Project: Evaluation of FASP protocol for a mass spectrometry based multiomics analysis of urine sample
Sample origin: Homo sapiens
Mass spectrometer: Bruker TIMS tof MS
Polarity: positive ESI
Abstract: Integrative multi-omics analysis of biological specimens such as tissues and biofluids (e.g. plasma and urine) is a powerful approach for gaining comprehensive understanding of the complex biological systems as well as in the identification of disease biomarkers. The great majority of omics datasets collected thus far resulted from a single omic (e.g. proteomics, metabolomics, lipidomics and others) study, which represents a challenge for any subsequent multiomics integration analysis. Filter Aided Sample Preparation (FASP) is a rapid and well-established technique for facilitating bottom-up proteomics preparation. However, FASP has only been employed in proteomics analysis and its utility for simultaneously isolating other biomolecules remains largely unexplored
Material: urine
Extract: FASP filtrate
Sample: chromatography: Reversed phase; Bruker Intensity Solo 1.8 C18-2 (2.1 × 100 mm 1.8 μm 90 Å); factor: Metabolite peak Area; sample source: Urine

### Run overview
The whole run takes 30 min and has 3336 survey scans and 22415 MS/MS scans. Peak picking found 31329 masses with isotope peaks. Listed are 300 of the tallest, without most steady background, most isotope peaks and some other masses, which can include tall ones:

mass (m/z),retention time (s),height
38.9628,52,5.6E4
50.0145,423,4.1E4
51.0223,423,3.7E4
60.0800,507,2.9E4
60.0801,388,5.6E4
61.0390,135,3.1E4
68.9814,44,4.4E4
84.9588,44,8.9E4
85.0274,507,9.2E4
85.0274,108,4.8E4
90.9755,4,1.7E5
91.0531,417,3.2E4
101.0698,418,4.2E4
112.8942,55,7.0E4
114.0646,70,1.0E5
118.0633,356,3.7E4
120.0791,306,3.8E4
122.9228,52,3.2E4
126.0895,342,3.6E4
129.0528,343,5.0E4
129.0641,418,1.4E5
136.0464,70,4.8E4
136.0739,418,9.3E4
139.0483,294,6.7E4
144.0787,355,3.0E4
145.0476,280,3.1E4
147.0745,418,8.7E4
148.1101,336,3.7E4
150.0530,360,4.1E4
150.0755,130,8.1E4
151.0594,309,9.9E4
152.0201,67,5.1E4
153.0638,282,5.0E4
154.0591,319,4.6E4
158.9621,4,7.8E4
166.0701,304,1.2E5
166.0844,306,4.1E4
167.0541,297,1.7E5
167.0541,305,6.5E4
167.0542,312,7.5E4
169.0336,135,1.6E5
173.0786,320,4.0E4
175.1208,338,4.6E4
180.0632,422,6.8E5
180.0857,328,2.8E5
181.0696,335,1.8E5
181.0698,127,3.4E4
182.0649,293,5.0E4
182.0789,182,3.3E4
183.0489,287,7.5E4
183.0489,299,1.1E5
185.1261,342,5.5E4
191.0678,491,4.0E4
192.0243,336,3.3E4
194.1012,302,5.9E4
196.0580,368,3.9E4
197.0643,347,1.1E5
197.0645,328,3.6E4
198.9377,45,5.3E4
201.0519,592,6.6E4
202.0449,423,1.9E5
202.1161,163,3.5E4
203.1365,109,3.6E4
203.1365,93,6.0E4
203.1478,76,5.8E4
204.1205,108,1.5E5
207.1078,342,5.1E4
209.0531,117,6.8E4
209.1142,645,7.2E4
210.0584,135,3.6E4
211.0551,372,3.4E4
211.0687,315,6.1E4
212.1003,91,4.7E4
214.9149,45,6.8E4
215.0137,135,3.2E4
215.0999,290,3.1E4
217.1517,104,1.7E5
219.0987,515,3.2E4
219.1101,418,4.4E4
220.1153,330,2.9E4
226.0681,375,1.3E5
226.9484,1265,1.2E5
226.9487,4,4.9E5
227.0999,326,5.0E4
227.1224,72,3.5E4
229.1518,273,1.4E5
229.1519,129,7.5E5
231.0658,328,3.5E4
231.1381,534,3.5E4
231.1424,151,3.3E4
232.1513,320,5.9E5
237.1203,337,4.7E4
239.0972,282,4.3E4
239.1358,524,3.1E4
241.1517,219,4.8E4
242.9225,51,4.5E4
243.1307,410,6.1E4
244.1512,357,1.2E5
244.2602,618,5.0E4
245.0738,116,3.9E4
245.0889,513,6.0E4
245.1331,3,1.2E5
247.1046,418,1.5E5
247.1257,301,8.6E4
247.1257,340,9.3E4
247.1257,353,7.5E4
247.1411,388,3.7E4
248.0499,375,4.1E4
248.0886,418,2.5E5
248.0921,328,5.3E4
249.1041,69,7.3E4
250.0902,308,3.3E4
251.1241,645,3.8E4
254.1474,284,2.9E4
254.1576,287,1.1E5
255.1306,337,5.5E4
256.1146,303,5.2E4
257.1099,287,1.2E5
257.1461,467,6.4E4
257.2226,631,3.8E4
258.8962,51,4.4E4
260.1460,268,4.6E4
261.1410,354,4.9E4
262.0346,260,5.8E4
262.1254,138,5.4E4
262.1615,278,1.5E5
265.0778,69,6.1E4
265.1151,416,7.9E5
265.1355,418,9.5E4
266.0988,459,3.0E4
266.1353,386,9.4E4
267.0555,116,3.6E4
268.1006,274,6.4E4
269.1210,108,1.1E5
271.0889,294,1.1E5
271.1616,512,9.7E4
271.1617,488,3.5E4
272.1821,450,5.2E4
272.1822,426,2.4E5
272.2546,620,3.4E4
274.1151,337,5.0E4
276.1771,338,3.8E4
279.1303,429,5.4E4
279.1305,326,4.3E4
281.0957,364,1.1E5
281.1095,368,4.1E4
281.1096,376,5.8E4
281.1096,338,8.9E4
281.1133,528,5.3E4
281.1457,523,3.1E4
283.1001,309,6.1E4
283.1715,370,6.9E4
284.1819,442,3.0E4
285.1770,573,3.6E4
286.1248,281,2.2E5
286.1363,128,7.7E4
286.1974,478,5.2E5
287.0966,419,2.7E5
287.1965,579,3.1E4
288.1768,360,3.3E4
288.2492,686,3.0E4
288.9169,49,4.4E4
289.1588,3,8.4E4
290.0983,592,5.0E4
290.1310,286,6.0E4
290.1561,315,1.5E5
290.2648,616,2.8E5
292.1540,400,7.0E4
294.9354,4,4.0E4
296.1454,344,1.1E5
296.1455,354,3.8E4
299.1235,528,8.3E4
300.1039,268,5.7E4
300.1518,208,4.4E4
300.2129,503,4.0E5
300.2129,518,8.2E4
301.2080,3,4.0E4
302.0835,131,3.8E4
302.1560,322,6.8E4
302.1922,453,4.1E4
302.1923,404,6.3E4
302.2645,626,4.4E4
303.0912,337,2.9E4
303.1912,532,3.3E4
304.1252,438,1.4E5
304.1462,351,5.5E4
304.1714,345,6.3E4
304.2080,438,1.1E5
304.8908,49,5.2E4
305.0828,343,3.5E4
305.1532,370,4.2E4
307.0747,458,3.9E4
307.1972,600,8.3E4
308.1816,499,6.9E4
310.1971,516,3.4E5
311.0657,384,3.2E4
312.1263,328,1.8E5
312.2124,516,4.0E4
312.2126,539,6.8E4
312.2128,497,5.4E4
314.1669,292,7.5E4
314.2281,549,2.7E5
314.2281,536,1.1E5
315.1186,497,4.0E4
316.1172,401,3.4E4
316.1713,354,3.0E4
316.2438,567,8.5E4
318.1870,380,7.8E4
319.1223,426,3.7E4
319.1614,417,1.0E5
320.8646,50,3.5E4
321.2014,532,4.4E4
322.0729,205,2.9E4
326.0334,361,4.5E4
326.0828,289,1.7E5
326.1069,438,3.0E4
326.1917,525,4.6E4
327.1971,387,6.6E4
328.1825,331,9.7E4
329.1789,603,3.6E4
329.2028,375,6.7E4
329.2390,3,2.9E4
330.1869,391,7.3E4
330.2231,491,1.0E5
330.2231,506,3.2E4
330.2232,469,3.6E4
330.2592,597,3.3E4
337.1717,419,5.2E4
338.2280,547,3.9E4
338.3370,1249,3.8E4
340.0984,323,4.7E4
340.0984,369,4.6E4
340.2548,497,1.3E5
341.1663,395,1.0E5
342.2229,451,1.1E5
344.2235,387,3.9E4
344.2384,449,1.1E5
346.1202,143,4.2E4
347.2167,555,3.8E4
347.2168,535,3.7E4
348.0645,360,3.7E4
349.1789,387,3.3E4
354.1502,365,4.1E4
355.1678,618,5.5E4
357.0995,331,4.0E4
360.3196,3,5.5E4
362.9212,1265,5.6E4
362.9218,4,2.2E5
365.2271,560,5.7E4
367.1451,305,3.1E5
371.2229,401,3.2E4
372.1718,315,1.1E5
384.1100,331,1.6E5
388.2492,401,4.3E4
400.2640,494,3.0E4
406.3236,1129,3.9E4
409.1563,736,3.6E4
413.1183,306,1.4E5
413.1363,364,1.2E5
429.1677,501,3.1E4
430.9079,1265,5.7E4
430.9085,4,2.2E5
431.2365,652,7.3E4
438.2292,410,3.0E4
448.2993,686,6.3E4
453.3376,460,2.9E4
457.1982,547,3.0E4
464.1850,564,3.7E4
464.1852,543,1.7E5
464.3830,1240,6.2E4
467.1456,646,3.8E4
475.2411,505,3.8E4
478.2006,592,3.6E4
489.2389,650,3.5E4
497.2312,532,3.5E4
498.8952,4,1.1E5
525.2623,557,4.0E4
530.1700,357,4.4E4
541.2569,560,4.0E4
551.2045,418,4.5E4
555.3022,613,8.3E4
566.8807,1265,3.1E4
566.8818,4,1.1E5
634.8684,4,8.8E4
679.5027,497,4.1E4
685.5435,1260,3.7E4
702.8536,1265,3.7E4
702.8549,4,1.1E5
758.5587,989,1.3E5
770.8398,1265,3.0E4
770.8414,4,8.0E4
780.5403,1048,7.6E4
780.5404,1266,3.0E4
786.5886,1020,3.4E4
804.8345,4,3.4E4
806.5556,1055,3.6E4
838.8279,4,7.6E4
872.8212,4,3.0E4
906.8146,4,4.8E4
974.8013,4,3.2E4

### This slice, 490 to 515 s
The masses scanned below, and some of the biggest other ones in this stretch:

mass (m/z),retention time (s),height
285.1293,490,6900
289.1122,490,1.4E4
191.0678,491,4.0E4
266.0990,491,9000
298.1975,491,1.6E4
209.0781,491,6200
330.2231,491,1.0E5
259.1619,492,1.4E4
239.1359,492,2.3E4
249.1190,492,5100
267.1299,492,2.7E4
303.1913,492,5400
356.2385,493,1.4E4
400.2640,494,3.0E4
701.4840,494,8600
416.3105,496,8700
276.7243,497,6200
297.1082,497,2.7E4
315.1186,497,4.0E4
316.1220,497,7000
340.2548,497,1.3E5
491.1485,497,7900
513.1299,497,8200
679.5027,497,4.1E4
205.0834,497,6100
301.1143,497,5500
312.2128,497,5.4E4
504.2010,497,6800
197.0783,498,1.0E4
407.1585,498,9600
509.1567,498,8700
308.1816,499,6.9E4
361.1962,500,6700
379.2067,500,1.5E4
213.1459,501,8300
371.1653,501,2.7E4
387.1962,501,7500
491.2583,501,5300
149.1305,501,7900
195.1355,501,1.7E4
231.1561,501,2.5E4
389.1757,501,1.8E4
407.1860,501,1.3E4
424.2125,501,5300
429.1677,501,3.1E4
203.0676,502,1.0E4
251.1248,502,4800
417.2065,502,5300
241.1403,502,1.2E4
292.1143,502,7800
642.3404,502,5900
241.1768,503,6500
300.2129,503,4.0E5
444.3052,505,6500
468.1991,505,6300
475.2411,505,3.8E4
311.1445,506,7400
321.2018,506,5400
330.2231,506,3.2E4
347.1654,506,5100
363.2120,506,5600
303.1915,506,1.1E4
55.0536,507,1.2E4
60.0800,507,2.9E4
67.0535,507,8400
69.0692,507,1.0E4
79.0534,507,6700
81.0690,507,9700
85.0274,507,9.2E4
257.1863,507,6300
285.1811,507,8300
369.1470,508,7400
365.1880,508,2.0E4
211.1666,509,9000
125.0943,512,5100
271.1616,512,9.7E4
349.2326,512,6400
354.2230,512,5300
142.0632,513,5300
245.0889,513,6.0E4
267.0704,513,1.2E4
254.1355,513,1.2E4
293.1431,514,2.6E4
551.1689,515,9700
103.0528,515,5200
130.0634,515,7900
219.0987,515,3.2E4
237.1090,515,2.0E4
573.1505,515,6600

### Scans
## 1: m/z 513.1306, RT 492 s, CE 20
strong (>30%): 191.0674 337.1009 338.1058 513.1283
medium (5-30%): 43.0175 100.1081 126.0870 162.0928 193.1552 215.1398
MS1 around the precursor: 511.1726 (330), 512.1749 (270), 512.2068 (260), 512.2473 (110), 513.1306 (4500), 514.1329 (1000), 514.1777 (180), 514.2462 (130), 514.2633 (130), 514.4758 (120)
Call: Best ion formula, uncertain: C24H26NaO11+. This ion alone may not settle the call.
Fragment ions:
43.0175: C2H3O+
337.1009: C18H18NaO5+ loss of C6H8O6
513.1283: precursor

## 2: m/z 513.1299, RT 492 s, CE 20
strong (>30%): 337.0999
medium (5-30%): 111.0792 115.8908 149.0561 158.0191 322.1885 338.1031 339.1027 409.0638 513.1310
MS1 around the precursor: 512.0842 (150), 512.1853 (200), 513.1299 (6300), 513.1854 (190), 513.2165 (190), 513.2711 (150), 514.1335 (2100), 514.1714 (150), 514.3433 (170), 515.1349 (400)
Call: Best ion formula, uncertain: C24H26NaO11+. This ion alone may not settle the call.
Fragment ions:
149.0561: C7H10NaO2+
337.0999: C18H18NaO5+ loss of C6H8O6
513.1310: precursor

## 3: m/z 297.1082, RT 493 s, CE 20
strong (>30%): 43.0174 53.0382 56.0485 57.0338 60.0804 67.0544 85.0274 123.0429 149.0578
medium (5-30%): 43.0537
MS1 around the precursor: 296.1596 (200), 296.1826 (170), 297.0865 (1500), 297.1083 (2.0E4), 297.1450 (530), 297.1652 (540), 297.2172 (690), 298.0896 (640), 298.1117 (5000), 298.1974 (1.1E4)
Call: Best ion formula, uncertain: C18H17O4+.
Fragment ions:
43.0174: C2H3O+
43.0537: C3H7+
53.0382: C4H5+
57.0338: C3H5O+
67.0544: C5H7+
85.0274: C4H5O2+
123.0429: C7H7O2+ loss of C11H10O2
149.0578: C9H9O2+ loss of C9H8O2

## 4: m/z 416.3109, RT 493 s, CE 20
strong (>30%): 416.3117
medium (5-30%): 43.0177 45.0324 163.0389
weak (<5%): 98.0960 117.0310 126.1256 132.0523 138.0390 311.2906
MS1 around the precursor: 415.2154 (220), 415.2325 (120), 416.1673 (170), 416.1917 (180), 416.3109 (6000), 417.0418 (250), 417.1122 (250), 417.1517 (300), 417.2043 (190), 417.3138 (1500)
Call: Best ion formula, uncertain: C26H42NO3+. A better scan would help confirm this.
Fragment ions:
43.0177: C2H3O+
45.0324: C2H5O+
98.0960: C6H12N+
117.0310: C8H5O+
126.1256: C8H16N+
163.0389: C9H7O3+
311.2906: C20H39O2+ loss of C6H3NO
416.3117: precursor

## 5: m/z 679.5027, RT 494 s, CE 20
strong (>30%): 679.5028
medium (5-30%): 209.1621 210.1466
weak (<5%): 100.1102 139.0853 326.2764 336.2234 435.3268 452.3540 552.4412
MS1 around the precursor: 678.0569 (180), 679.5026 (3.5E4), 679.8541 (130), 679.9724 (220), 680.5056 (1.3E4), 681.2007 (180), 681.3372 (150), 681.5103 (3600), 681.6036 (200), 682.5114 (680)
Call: Tentatively O=C1CCCCC(=O)NCCCCCCNC(=O)CCCCC(=O)NCCCCCCNC(=O)CCCCC(=O)NCCCCCCN1 or a related isomer (C36H66N6O6, [M+H]+). Likely class: Lactams. A better scan would help confirm this.
Ranked candidates for C36H66N6O6 [M+H]+:
O=C1CCCCC(=O)NCCCCCCNC(=O)CCCCC(=O)NCCCCCCNC(=O)CCCCC(=O)NCCCCCCN1: 29%
none of these: 71%
Fragment ions:
100.1102: C6H14N+
139.0853: C7H11N2O+
210.1466: C12H20NO2+
326.2764: C18H36N3O2+
452.3540: C24H46N5O3+
552.4412: C30H58N5O4+ loss of C6H9NO2
679.5028: precursor

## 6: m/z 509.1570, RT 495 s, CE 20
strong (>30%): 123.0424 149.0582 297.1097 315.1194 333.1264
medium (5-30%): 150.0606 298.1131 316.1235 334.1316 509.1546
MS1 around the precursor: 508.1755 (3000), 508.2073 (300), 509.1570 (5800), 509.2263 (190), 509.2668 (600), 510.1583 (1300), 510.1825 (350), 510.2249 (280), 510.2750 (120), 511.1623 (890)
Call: Best ion formula, uncertain: C22H30NaO12+. A better scan would help confirm this.
Fragment ions:
297.1097: C16H18NaO4+
333.1264: C16H22NaO6+ loss of C6H8O6
509.1546: precursor

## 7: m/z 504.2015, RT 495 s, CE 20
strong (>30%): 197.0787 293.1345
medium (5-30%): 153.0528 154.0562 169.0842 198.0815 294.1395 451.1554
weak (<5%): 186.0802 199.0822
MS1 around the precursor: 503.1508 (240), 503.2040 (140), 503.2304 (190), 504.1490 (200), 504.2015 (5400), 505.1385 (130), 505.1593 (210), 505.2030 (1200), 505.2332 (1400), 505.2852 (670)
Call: Ion C22H34NO12+, likely [M+NH4]+ of C22H30O12; structure open.
Fragment ions:
153.0528: C8H9O3+
169.0842: C9H13O3+
197.0787: C10H13O4+
293.1345: C16H21O5+
451.1554: C22H27O10+ loss of 2 H2O + NH3

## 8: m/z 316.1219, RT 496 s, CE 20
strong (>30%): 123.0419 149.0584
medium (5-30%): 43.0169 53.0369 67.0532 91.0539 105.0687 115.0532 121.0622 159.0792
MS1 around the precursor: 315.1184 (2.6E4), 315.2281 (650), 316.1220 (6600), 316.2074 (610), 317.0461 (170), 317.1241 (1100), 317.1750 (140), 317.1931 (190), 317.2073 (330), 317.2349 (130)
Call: Small ions: 43.0169 C2H3O+.

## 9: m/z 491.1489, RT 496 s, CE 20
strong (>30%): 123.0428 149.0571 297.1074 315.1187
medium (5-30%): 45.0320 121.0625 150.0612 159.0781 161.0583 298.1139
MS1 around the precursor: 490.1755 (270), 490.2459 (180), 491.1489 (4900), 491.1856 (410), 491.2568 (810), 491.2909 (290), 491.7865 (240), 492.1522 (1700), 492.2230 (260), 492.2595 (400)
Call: Best ion formula, uncertain: C24H27O11+.
Fragment ions:
45.0320: C2H5O+
121.0625: C8H9O+
123.0428: C7H7O2+
149.0571: C9H9O2+
159.0781: C11H11O+
161.0583: C10H9O2+
297.1074: C18H17O4+ loss of C6H10O7
315.1187: C18H19O5+ loss of C6H8O6

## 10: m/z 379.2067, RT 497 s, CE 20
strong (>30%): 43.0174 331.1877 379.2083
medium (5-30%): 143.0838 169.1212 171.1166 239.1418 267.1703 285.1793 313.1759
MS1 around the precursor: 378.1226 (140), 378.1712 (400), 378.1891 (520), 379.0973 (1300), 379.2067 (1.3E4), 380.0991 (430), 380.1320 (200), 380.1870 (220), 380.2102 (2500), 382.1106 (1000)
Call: Best ion formula, uncertain: C21H31O6+. A better scan would help confirm this.
Ranked candidates for C21H30O6 [M+H]+:
6-beta-Hydroxycortisol, CC12CCC(=O)C=C1C(O)CC1C2C(O)CC2(C)C1CCC2(O)C(=O)CO: 17%
18-hydroxycortisol, CC12CCC(=O)C=C1CCC1C2C(O)CC2(CO)C1CCC2(O)C(=O)CO: 3%
none of these: 80%
Fragment ions:
43.0174: C2H3O+
143.0838: C11H11+
169.1212: C10H17O2+
171.1166: C13H15+
267.1703: C19H23O+
313.1759: C20H25O3+
331.1877: C20H27O4+ loss of CH4O2
379.2083: precursor

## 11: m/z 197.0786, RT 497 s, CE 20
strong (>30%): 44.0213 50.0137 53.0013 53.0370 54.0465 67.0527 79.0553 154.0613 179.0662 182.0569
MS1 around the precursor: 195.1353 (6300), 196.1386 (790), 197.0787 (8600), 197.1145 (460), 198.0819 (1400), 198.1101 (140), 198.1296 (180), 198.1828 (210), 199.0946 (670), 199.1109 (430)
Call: Comes out with scan 7, whose fragments include this mass, so it may be a piece broken off in the ion source. From this scan alone: Formula only (level 4): ion C10H13O4+; adduct uncertain.
Fragment ions:
53.0013: C3HO+ loss of C7H12O3
53.0370: C4H5+ loss of C6H8O4
67.0527: C5H7+ loss of C5H6O4
79.0553: C6H7+ loss of C4H6O4

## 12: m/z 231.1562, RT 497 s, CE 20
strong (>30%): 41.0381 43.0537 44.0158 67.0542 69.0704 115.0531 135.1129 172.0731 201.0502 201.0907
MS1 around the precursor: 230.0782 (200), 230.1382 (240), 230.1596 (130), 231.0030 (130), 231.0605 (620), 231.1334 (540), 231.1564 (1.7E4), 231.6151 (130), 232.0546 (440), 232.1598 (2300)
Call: Small ions: 43.0537 C3H7+, 41.0381 C3H5+.

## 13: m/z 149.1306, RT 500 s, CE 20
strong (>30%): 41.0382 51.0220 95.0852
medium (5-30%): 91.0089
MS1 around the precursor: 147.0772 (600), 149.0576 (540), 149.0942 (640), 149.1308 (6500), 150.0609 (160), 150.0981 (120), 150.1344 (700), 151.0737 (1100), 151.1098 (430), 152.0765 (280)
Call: Best ion formula, uncertain: C11H17+. A better scan would help confirm this.
Fragment ions:
41.0382: C3H5+ loss of C8H12
51.0220: C4H3+ loss of C7H14
95.0852: C7H11+ loss of C4H6

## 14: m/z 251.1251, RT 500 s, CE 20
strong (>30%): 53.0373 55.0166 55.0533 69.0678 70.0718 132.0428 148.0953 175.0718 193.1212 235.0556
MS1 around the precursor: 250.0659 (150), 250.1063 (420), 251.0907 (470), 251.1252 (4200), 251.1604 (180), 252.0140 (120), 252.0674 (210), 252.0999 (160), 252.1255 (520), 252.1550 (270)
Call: Best ion formula, uncertain: C14H19O4+. A better scan would help confirm this.

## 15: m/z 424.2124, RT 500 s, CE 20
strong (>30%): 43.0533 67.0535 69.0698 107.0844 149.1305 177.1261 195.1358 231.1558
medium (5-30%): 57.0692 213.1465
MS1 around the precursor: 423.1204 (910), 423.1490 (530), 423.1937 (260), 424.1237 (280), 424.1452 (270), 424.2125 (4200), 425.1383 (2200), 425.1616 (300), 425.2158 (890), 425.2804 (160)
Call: Ion C18H34NO10+, likely [M+NH4]+ of C18H30O10; structure open.
Fragment ions:
43.0533: C3H7+
57.0692: C4H9+
67.0535: C5H7+
69.0698: C5H9+
107.0844: C8H11+
149.1305: C11H17+
177.1261: C12H17O+
195.1358: C12H19O2+
213.1465: C12H21O3+
231.1558: C12H23O4+ loss of C6H11NO6

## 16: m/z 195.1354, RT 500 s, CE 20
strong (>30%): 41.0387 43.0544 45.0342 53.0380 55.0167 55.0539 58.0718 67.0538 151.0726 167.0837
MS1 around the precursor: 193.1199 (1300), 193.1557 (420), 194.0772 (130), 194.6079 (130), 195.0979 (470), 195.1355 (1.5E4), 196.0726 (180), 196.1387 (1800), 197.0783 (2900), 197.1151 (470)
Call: Best ion formula, uncertain: C12H19O2+.
Fragment ions:
41.0387: C3H5+ loss of C9H14O2
43.0544: C3H7+ loss of C9H12O2
45.0342: C2H5O+ loss of C10H14O
53.0380: C4H5+ loss of C8H14O2
55.0167: C3H3O+ loss of C9H16O
55.0539: C4H7+ loss of C8H12O2
67.0538: C5H7+ loss of C7H12O2

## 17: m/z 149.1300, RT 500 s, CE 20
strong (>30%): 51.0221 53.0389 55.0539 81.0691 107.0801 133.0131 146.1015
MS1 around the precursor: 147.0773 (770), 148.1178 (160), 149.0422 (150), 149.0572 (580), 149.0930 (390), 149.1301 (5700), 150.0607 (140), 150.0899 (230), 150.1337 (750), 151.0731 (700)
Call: Elutes with scan 15, which has this ion among its fragments, so it may be a piece broken off in the ion source. Going by this scan only: Composition C11H17+; not identified further. A better scan would help confirm this.
Fragment ions:
51.0221: C4H3+ loss of C7H14
53.0389: C4H5+ loss of C7H12
55.0539: C4H7+ loss of C7H10
81.0691: C6H9+ loss of C5H8

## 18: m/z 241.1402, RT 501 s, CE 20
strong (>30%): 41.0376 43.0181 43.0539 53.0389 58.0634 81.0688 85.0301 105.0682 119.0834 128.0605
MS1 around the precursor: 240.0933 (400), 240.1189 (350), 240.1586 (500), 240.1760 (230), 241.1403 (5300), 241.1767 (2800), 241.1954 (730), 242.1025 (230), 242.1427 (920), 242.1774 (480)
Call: Composition C13H21O4+; not identified further. Possibly formed in the source.
Fragment ions:
41.0376: C3H5+
43.0181: C2H3O+ loss of C11H18O3
43.0539: C3H7+ loss of C10H14O4
53.0389: C4H5+ loss of C9H16O4
81.0688: C6H9+ loss of C7H12O4
105.0682: C8H9+ loss of C5H12O4
119.0834: C9H11+ loss of C4H10O4

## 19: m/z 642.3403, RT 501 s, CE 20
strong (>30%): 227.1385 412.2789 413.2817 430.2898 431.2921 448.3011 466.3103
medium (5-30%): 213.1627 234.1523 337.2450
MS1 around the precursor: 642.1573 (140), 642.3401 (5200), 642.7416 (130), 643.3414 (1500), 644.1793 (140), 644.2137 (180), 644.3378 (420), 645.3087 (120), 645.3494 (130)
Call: Best ion formula, uncertain: C32H52NO12+. A better scan would help confirm this.
Ranked candidates for C32H51NO12 [M+H]+:
CC(CCC(=O)NCC(=O)O)C1CCC2C3C(O)CC4CC(OC5OC(C(=O)O)C(O)C(O)C5O)CCC4(C)C3CC(O)C12C: 24%
CC(CCC(=O)NCC(=O)O)C1CCC2C3CCC4CC(OC5OC(C(=O)O)C(O)C(O)C5O)CC(O)C4(C)C3CC(O)C12C: 4%
none of these: 72%
Fragment ions:
213.1627: C16H21+
413.2817: C30H37O+
448.3011: C26H42NO5+ loss of C6H10O7
466.3103: C26H44NO6+ loss of C6H8O6

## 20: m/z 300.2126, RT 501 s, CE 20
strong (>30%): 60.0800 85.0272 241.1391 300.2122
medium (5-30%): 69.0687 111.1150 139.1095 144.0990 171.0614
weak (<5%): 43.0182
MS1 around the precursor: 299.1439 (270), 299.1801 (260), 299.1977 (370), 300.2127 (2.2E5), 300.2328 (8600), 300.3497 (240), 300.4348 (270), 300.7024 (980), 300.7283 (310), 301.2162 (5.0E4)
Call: Composition C16H30NO4+; not identified further. Likely class: Fatty Acyls.
Fragment ions:
43.0182: C2H3O+
60.0800: C3H10N+
69.0687: C5H9+
85.0272: C4H5O2+
111.1150: C8H15+ loss of C8H15NO4
139.1095: C9H15O+ loss of C7H15NO3
300.2122: precursor

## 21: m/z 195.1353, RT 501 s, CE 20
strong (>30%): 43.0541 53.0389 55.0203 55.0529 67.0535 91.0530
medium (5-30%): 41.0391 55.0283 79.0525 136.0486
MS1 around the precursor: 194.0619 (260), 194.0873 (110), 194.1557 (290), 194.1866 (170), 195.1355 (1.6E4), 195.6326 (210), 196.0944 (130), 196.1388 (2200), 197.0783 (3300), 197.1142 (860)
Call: Composition C12H19O2+; not identified further. A better scan would help confirm this.
Fragment ions:
41.0391: C3H5+ loss of C9H14O2
43.0541: C3H7+ loss of C9H12O2
53.0389: C4H5+ loss of C8H14O2
55.0529: C4H7+ loss of C8H12O2
67.0535: C5H7+ loss of C7H12O2
79.0525: C6H7+ loss of C6H12O2
91.0530: C7H7+ loss of C5H12O2

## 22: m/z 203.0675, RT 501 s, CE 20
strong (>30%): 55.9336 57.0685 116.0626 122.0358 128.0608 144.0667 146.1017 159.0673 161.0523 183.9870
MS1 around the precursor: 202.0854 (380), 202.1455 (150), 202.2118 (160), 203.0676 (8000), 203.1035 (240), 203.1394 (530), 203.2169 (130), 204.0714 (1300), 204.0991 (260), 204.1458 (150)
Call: Composition C12H11O3+; not identified further. A better scan would help confirm this. Some main peaks are unassigned, so the spectrum may be mixed.

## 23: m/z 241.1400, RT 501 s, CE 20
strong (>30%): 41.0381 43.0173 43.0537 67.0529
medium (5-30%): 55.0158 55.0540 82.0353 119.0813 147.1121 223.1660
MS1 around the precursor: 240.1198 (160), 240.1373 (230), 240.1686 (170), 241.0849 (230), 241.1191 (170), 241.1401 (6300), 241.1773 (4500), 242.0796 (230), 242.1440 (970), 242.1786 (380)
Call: Composition C13H21O4+; not identified further. Possibly formed in the source.
Fragment ions:
41.0381: C3H5+
43.0173: C2H3O+ loss of C11H18O3
43.0537: C3H7+ loss of C10H14O4
55.0158: C3H3O+ loss of C10H18O3
55.0540: C4H7+ loss of C9H14O4
67.0529: C5H7+ loss of C8H14O4

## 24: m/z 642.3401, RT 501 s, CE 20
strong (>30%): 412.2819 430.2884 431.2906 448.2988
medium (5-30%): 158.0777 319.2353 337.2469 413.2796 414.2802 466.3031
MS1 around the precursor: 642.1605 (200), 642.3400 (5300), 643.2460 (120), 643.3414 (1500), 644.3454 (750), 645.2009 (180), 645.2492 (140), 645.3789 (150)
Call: Best ion formula, uncertain: C32H52NO12+. A better scan would help confirm this.
Ranked candidates for C32H51NO12 [M+H]+:
CC(CCC(=O)NCC(=O)O)C1CCC2C3C(O)CC4CC(OC5OC(C(=O)O)C(O)C(O)C5O)CCC4(C)C3CC(O)C12C: 24%
CC(CCC(=O)NCC(=O)O)C1CCC2C3CCC4CC(OC5OC(C(=O)O)C(O)C(O)C5O)CC(O)C4(C)C3CC(O)C12C: 4%
none of these: 72%
Fragment ions:
337.2469: C24H33O+
412.2819: C26H38NO3+
413.2796: C30H37O+
431.2906: C30H39O2+
448.2988: C26H42NO5+ loss of C6H10O7
466.3031: C22H44NO9+ loss of C10H8O3

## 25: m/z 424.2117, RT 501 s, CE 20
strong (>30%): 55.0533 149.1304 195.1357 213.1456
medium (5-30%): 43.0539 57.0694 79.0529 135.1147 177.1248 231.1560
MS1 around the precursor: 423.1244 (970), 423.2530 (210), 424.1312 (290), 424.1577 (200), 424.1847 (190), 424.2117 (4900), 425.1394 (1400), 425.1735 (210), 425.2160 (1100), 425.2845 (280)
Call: Ion C18H34NO10+, likely [M+NH4]+ of C18H30O10; structure open. A better scan would help confirm this.
Fragment ions:
43.0539: C3H7+
55.0533: C4H7+
57.0694: C4H9+
79.0529: C6H7+
135.1147: C10H15+
149.1304: C11H17+
177.1248: C12H17O+
195.1357: C12H19O2+
213.1456: C12H21O3+
231.1560: C12H23O4+ loss of C6H11NO6

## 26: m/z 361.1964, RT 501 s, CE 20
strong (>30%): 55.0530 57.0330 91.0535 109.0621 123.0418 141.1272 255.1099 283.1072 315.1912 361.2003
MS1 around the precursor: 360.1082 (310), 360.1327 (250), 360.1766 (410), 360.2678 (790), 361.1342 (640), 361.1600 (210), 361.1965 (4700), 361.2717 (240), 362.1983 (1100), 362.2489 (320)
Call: Best ion formula, uncertain: C21H29O5+. A better scan would help confirm this.
Fragment ions:
55.0530: C4H7+
57.0330: C3H5O+
91.0535: C7H7+
123.0418: C7H7O2+
141.1272: C9H17O+
315.1912: C20H27O3+ loss of CH2O2
361.2003: precursor

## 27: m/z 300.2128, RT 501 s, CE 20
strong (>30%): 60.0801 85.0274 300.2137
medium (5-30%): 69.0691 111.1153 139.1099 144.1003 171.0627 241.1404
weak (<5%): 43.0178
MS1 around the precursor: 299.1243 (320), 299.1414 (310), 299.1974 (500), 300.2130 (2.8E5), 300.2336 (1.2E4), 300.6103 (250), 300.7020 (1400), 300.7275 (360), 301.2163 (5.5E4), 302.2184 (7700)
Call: Composition C16H30NO4+; not identified further. Likely class: Fatty Acyls.
Fragment ions:
43.0178: C2H3O+
60.0801: C3H10N+
69.0691: C5H9+
85.0274: C4H5O2+
111.1153: C8H15+ loss of C8H15NO4
139.1099: C9H15O+ loss of C7H15NO3
144.1003: C7H14NO2+ loss of C9H16O2
171.0627: C8H11O4+ loss of C8H19N
241.1404: C13H21O4+ loss of C3H9N
300.2137: precursor

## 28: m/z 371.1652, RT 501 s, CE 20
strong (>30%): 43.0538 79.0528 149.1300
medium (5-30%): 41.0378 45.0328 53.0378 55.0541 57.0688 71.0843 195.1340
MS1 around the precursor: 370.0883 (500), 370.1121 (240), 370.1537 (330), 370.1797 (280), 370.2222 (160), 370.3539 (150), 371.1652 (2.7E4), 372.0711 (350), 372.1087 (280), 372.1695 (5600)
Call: Best ion formula, uncertain: C18H27O8+. A better scan would help confirm this.
Fragment ions:
41.0378: C3H5+
43.0538: C3H7+
45.0328: C2H5O+
53.0378: C4H5+
55.0541: C4H7+
57.0688: C4H9+
71.0843: C5H11+
79.0528: C6H7+
149.1300: C11H17+

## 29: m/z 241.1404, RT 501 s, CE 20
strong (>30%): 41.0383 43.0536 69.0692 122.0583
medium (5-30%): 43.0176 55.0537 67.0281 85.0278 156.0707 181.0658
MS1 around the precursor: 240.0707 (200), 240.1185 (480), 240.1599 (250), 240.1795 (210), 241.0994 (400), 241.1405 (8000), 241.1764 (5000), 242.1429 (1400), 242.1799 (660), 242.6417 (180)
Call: Appears at about the same time as scan 27, whose fragments include this mass, so it may be a piece broken off in the ion source. Going by this scan only: Composition C13H21O4+; not identified further. Possibly formed in the source.
Fragment ions:
41.0383: C3H5+
43.0176: C2H3O+ loss of C11H18O3
43.0536: C3H7+ loss of C10H14O4
55.0537: C4H7+ loss of C9H14O4
69.0692: C5H9+ loss of C8H12O4
85.0278: C4H5O2+ loss of C9H16O2

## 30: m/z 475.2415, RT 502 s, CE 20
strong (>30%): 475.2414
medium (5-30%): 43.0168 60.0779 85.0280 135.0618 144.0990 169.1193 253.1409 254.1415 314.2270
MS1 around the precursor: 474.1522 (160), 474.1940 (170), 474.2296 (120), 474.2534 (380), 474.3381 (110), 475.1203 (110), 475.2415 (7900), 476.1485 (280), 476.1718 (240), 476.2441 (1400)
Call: Ion C22H39N2O7S+, likely [M+H]+ of C22H38N2O7S; structure open. A better scan would help confirm this.
Ranked candidates for C22H38N2O7S [M+H]+:
CCCCCC=CC(CC(=O)OC(CC(=O)[O-])C[N+](C)(C)C)SCC(NC(C)=O)C(=O)O (in silico): 12%
none of these: 88%
Fragment ions:
43.0168: C2H3O+
85.0280: C4H5O2+
475.2414: precursor

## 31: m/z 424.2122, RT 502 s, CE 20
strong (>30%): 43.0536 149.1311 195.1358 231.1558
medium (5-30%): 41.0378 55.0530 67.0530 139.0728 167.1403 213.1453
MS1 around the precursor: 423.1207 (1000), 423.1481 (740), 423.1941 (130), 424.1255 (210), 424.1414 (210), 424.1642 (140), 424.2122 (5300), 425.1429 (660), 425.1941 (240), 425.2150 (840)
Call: Ion C18H34NO10+, likely [M+NH4]+ of C18H30O10; structure open.
Fragment ions:
41.0378: C3H5+
43.0536: C3H7+
55.0530: C4H7+
67.0530: C5H7+
139.0728: C8H11O2+
149.1311: C11H17+
167.1403: C11H19O+
195.1358: C12H19O2+
213.1453: C12H21O3+
231.1558: C12H23O4+ loss of C6H11NO6

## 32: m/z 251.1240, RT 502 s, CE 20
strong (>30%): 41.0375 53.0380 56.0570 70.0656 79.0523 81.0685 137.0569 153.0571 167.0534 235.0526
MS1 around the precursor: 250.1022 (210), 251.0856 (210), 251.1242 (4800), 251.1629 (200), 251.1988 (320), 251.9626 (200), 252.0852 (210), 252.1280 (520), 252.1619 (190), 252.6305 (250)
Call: Small ions: 70.0656 C4H8N+, 41.0375 C3H5+. Commonly read as 70.0656 (proline immonium), though other structures fit.

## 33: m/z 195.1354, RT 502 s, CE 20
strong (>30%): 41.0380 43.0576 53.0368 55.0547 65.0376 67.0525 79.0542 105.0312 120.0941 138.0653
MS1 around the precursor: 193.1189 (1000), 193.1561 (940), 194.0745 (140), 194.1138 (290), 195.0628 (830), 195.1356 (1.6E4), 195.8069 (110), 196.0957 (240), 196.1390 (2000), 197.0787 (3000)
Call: Best ion formula, uncertain: C12H19O2+.
Fragment ions:
41.0380: C3H5+ loss of C9H14O2
53.0368: C4H5+ loss of C8H14O2
55.0547: C4H7+ loss of C8H12O2
65.0376: C5H5+ loss of C7H14O2
67.0525: C5H7+ loss of C7H12O2
79.0542: C6H7+ loss of C6H12O2
105.0312: C7H5O+

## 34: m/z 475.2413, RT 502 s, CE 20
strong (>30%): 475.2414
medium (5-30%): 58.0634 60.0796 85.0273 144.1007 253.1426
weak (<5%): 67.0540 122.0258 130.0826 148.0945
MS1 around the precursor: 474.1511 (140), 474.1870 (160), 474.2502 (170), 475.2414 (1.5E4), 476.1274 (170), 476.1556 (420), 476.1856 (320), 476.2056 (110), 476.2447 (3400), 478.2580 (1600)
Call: Ion C22H39N2O7S+, likely [M+H]+ of C22H38N2O7S; structure open. A better scan would help confirm this.
Ranked candidates for C22H38N2O7S [M+H]+:
CCCCCC=CC(CC(=O)OC(CC(=O)[O-])C[N+](C)(C)C)SCC(NC(C)=O)C(=O)O (in silico): 12%
none of these: 88%
Fragment ions:
58.0634: C3H8N+
60.0796: C3H10N+
67.0540: C5H7+
85.0273: C4H5O2+
122.0258: C3H8NO2S+
144.1007: C7H14NO2+
148.0945: C6H14NO3+
475.2414: precursor

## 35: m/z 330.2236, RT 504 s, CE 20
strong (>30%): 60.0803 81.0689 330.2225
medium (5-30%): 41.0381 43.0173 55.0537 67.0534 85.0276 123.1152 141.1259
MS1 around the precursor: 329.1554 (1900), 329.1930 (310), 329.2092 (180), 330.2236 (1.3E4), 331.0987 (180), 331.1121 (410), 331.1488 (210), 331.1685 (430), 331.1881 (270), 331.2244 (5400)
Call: Level 3: CAR 10:1;O | C17H31NO5 | [M+H]+.
Fragment ions:
41.0381: C3H5+
43.0173: C2H3O+
55.0537: C4H7+
60.0803: C3H10N+
67.0534: C5H7+
81.0689: C6H9+
85.0276: C4H5O2+
123.1152: C9H15+
141.1259: C9H17O+ loss of C8H15NO4
330.2225: precursor

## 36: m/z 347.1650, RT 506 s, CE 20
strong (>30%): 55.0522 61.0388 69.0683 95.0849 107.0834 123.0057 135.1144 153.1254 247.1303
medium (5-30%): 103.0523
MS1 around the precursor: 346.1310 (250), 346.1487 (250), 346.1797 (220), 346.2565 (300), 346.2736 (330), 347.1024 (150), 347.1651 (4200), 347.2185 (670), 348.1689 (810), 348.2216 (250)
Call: Best ion formula, uncertain: C16H27O8+. A better scan would help confirm this.
Fragment ions:
55.0522: C4H7+
69.0683: C5H9+
95.0849: C7H11+
103.0523: C8H7+
107.0834: C8H11+
135.1144: C10H15+
153.1254: C10H17O+ loss of C6H10O7
247.1303: C15H19O3+

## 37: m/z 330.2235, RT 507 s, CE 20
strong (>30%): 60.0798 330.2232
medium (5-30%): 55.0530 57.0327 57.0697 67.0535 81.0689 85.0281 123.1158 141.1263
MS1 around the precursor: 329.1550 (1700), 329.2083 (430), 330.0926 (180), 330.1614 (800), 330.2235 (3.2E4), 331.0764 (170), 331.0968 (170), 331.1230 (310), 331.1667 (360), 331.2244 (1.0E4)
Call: acylcarnitine; CAR 10:1;O; C17H31NO5; [M+H]+.
Fragment ions:
55.0530: C4H7+
57.0327: C3H5O+
57.0697: C4H9+
60.0798: C3H10N+
67.0535: C5H7+
81.0689: C6H9+
85.0281: C4H5O2+
123.1158: C9H15+
141.1263: C9H17O+ loss of C8H15NO4
330.2232: precursor

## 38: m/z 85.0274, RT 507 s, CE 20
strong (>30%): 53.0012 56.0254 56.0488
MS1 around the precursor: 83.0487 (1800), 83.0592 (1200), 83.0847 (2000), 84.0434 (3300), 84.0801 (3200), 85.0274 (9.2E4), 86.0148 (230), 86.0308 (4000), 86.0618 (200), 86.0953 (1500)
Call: Best ion formula, uncertain: C4H5O2+. Possibly formed in the source.
Fragment ions:
53.0012: C3HO+ loss of CH4O

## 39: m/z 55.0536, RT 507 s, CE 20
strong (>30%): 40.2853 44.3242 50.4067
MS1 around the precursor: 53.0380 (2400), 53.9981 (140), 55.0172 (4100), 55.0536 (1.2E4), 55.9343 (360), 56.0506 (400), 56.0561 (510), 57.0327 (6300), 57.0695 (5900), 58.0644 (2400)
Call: Appears at about the same time as scan 35, whose fragments include this mass, so it may be a piece broken off in the ion source. From this scan alone: Best ion formula, uncertain: C4H7+. Possibly formed in the source. Some main peaks are unassigned, so the spectrum may be mixed.

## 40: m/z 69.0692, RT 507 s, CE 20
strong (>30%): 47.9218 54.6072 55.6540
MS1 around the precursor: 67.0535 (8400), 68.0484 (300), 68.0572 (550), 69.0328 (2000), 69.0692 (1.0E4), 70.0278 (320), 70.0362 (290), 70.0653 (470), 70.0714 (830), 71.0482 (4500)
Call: Comes out with scan 36, whose fragments include this mass, so it may be a piece broken off in the ion source. Without that clue: Best ion formula, uncertain: C5H9+. Possibly formed in the source.

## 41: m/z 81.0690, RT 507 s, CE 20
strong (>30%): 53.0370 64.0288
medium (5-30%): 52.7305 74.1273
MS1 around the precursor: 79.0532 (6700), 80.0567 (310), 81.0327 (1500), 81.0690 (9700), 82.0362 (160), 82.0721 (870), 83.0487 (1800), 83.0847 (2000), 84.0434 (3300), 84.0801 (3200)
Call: Elutes with scan 35, which has this ion among its fragments, so it may be a piece formed before the scan. Without that clue: Best ion formula, uncertain: C6H9+. Possibly formed in the source.
Fragment ions:
53.0370: C4H5+ loss of C2H4

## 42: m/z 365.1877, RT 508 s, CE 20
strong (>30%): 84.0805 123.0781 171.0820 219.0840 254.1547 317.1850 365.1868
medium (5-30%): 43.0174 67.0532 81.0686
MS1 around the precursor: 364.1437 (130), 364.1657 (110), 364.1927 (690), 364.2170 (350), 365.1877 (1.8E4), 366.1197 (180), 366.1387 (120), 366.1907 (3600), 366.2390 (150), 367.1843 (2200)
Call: Ion C16H33N2O3S2+, likely [M+H]+ of C16H32N2O3S2; structure open. A better scan would help confirm this.
Ranked candidates for C16H32N2O3S2 [M+H]+:
CSCCC(CCCCC(=O)NCCCCC(N)C(=O)O)SC (in silico): 13%
none of these: 87%
Fragment ions:
43.0174: C2H3O+
67.0532: C5H7+
81.0686: C6H9+
84.0805: C5H10N+
123.0781: C8H11O+
171.0820: C9H15OS+ loss of C7H18N2O2S
219.0840: C10H19OS2+ loss of C6H14N2O2
254.1547: C14H24NOS+
317.1850: C15H29N2O3S+ loss of CH4S
365.1868: precursor

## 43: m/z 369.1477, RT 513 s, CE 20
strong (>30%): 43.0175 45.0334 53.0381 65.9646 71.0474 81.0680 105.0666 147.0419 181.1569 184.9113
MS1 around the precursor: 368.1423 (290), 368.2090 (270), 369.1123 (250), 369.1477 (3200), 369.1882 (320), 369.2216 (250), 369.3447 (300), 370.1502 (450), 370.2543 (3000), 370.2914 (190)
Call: Tentative formulas, best first: C13H25N2O10+ 0.20. Small ions: 45.0334 C2H5O+, 43.0175 C2H3O+.

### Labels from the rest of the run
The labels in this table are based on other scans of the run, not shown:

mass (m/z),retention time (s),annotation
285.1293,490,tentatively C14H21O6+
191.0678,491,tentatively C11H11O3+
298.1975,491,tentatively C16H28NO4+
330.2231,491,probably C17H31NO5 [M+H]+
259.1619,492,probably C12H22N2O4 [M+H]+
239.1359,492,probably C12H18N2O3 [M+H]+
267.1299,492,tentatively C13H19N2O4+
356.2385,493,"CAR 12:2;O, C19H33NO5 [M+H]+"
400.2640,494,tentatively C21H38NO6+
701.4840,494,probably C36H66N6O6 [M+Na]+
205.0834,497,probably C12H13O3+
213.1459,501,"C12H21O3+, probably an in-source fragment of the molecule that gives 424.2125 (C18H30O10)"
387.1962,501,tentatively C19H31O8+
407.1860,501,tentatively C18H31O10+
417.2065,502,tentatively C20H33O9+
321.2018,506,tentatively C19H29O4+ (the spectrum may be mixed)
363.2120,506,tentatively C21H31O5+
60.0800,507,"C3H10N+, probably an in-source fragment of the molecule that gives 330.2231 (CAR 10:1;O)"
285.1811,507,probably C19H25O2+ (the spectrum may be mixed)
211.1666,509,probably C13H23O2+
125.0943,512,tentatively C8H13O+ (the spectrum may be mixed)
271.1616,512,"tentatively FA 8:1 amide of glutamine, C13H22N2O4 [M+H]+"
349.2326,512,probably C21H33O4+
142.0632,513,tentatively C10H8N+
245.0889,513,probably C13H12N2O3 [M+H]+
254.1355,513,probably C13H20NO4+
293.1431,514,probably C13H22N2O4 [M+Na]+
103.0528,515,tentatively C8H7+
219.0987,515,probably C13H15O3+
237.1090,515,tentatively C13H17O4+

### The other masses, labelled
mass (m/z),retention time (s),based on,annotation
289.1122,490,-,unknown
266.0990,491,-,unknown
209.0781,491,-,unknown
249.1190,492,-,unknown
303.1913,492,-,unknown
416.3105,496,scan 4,tentatively C26H42NO3+
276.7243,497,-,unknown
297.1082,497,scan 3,tentatively C18H17O4+
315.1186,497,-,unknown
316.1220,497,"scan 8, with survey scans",probably an isotope peak of 315.1186
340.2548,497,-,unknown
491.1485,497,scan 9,tentatively C24H27O11+
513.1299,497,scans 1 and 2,tentatively C24H26NaO11+
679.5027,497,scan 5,"tentatively O=C1CCCCC(=O)NCCCCCCNC(=O)CCCCC(=O)NCCCCCCNC(=O)CCCCC(=O)NCCCCCCN1 or an isomer, C36H66N6O6 [M+H]+, usually a lab contaminant"
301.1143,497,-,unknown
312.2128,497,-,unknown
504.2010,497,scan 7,probably C22H30O12 [M+NH4]+
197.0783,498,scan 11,C10H13O4+
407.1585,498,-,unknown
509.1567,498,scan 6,tentatively C22H30NaO12+
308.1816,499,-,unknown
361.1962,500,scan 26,tentatively C21H29O5+
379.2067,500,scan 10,tentatively C21H31O6+
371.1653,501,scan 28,tentatively C18H27O8+
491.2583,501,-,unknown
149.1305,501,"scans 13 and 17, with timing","C11H17+, probably an in-source fragment of the molecule that gives 424.2125 (C18H30O10)"
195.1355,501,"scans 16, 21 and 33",tentatively C12H19O2+
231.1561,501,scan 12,unknown
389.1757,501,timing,probably [M+H-H2O]+ of the molecule that gives 424.2125 (C18H30O10)
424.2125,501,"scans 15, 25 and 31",probably C18H30O10 [M+NH4]+
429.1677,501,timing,probably [M+Na]+ of the molecule that gives 424.2125 (C18H30O10)
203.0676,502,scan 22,probably C12H11O3+ (the spectrum may be mixed)
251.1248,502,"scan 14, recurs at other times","tentatively C14H19O4+ (perhaps background, or a peak's tail)"
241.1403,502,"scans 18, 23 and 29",probably C13H21O4+
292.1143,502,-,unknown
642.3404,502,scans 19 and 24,tentatively C32H52NO12+
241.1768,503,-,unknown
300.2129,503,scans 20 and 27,C16H30NO4+
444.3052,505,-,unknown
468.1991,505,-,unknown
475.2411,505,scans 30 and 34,probably C22H38N2O7S [M+H]+
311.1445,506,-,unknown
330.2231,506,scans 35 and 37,"CAR 10:1;O, C17H31NO5 [M+H]+"
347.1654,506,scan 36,tentatively C16H27O8+
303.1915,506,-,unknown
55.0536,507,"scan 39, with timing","C4H7+, probably an in-source fragment of the molecule that gives 330.2231 (CAR 10:1;O)"
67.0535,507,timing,probably an in-source fragment of the molecule that gives 330.2231 (CAR 10:1;O)
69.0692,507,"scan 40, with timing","C5H9+, probably an in-source fragment of the molecule that gives 347.1654 (tentatively C16H27O8+)"
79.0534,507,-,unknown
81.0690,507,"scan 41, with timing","C6H9+, probably an in-source fragment of the molecule that gives 330.2231 (CAR 10:1;O)"
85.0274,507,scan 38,tentatively C4H5O2+
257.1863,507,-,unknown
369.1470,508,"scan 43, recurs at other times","unknown (perhaps background, or a peak's tail)"
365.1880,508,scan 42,probably C16H32N2O3S2 [M+H]+
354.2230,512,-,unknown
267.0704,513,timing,probably [M+Na]+ of the molecule that gives 245.0889 (C13H12N2O3)
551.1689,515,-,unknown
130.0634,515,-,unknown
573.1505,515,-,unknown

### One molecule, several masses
- At 501 s, 5 masses probably come from one molecule, C18H30O10: 424.2125 [M+NH4]+, 429.1677 [M+Na]+, 389.1757 [M+H-H2O]+, 149.1305 fragment and 213.1459 fragment.
- At 506 s, 5 masses probably come from one molecule, CAR 10:1;O (C17H31NO5): 330.2231 [M+H]+, 55.0536 fragment, 60.0800 fragment, 67.0535 fragment and 81.0690 fragment.
- At 513 s, 2 masses probably come from one molecule, C13H12N2O3: 245.0889 [M+H]+ and 267.0704 [M+Na]+.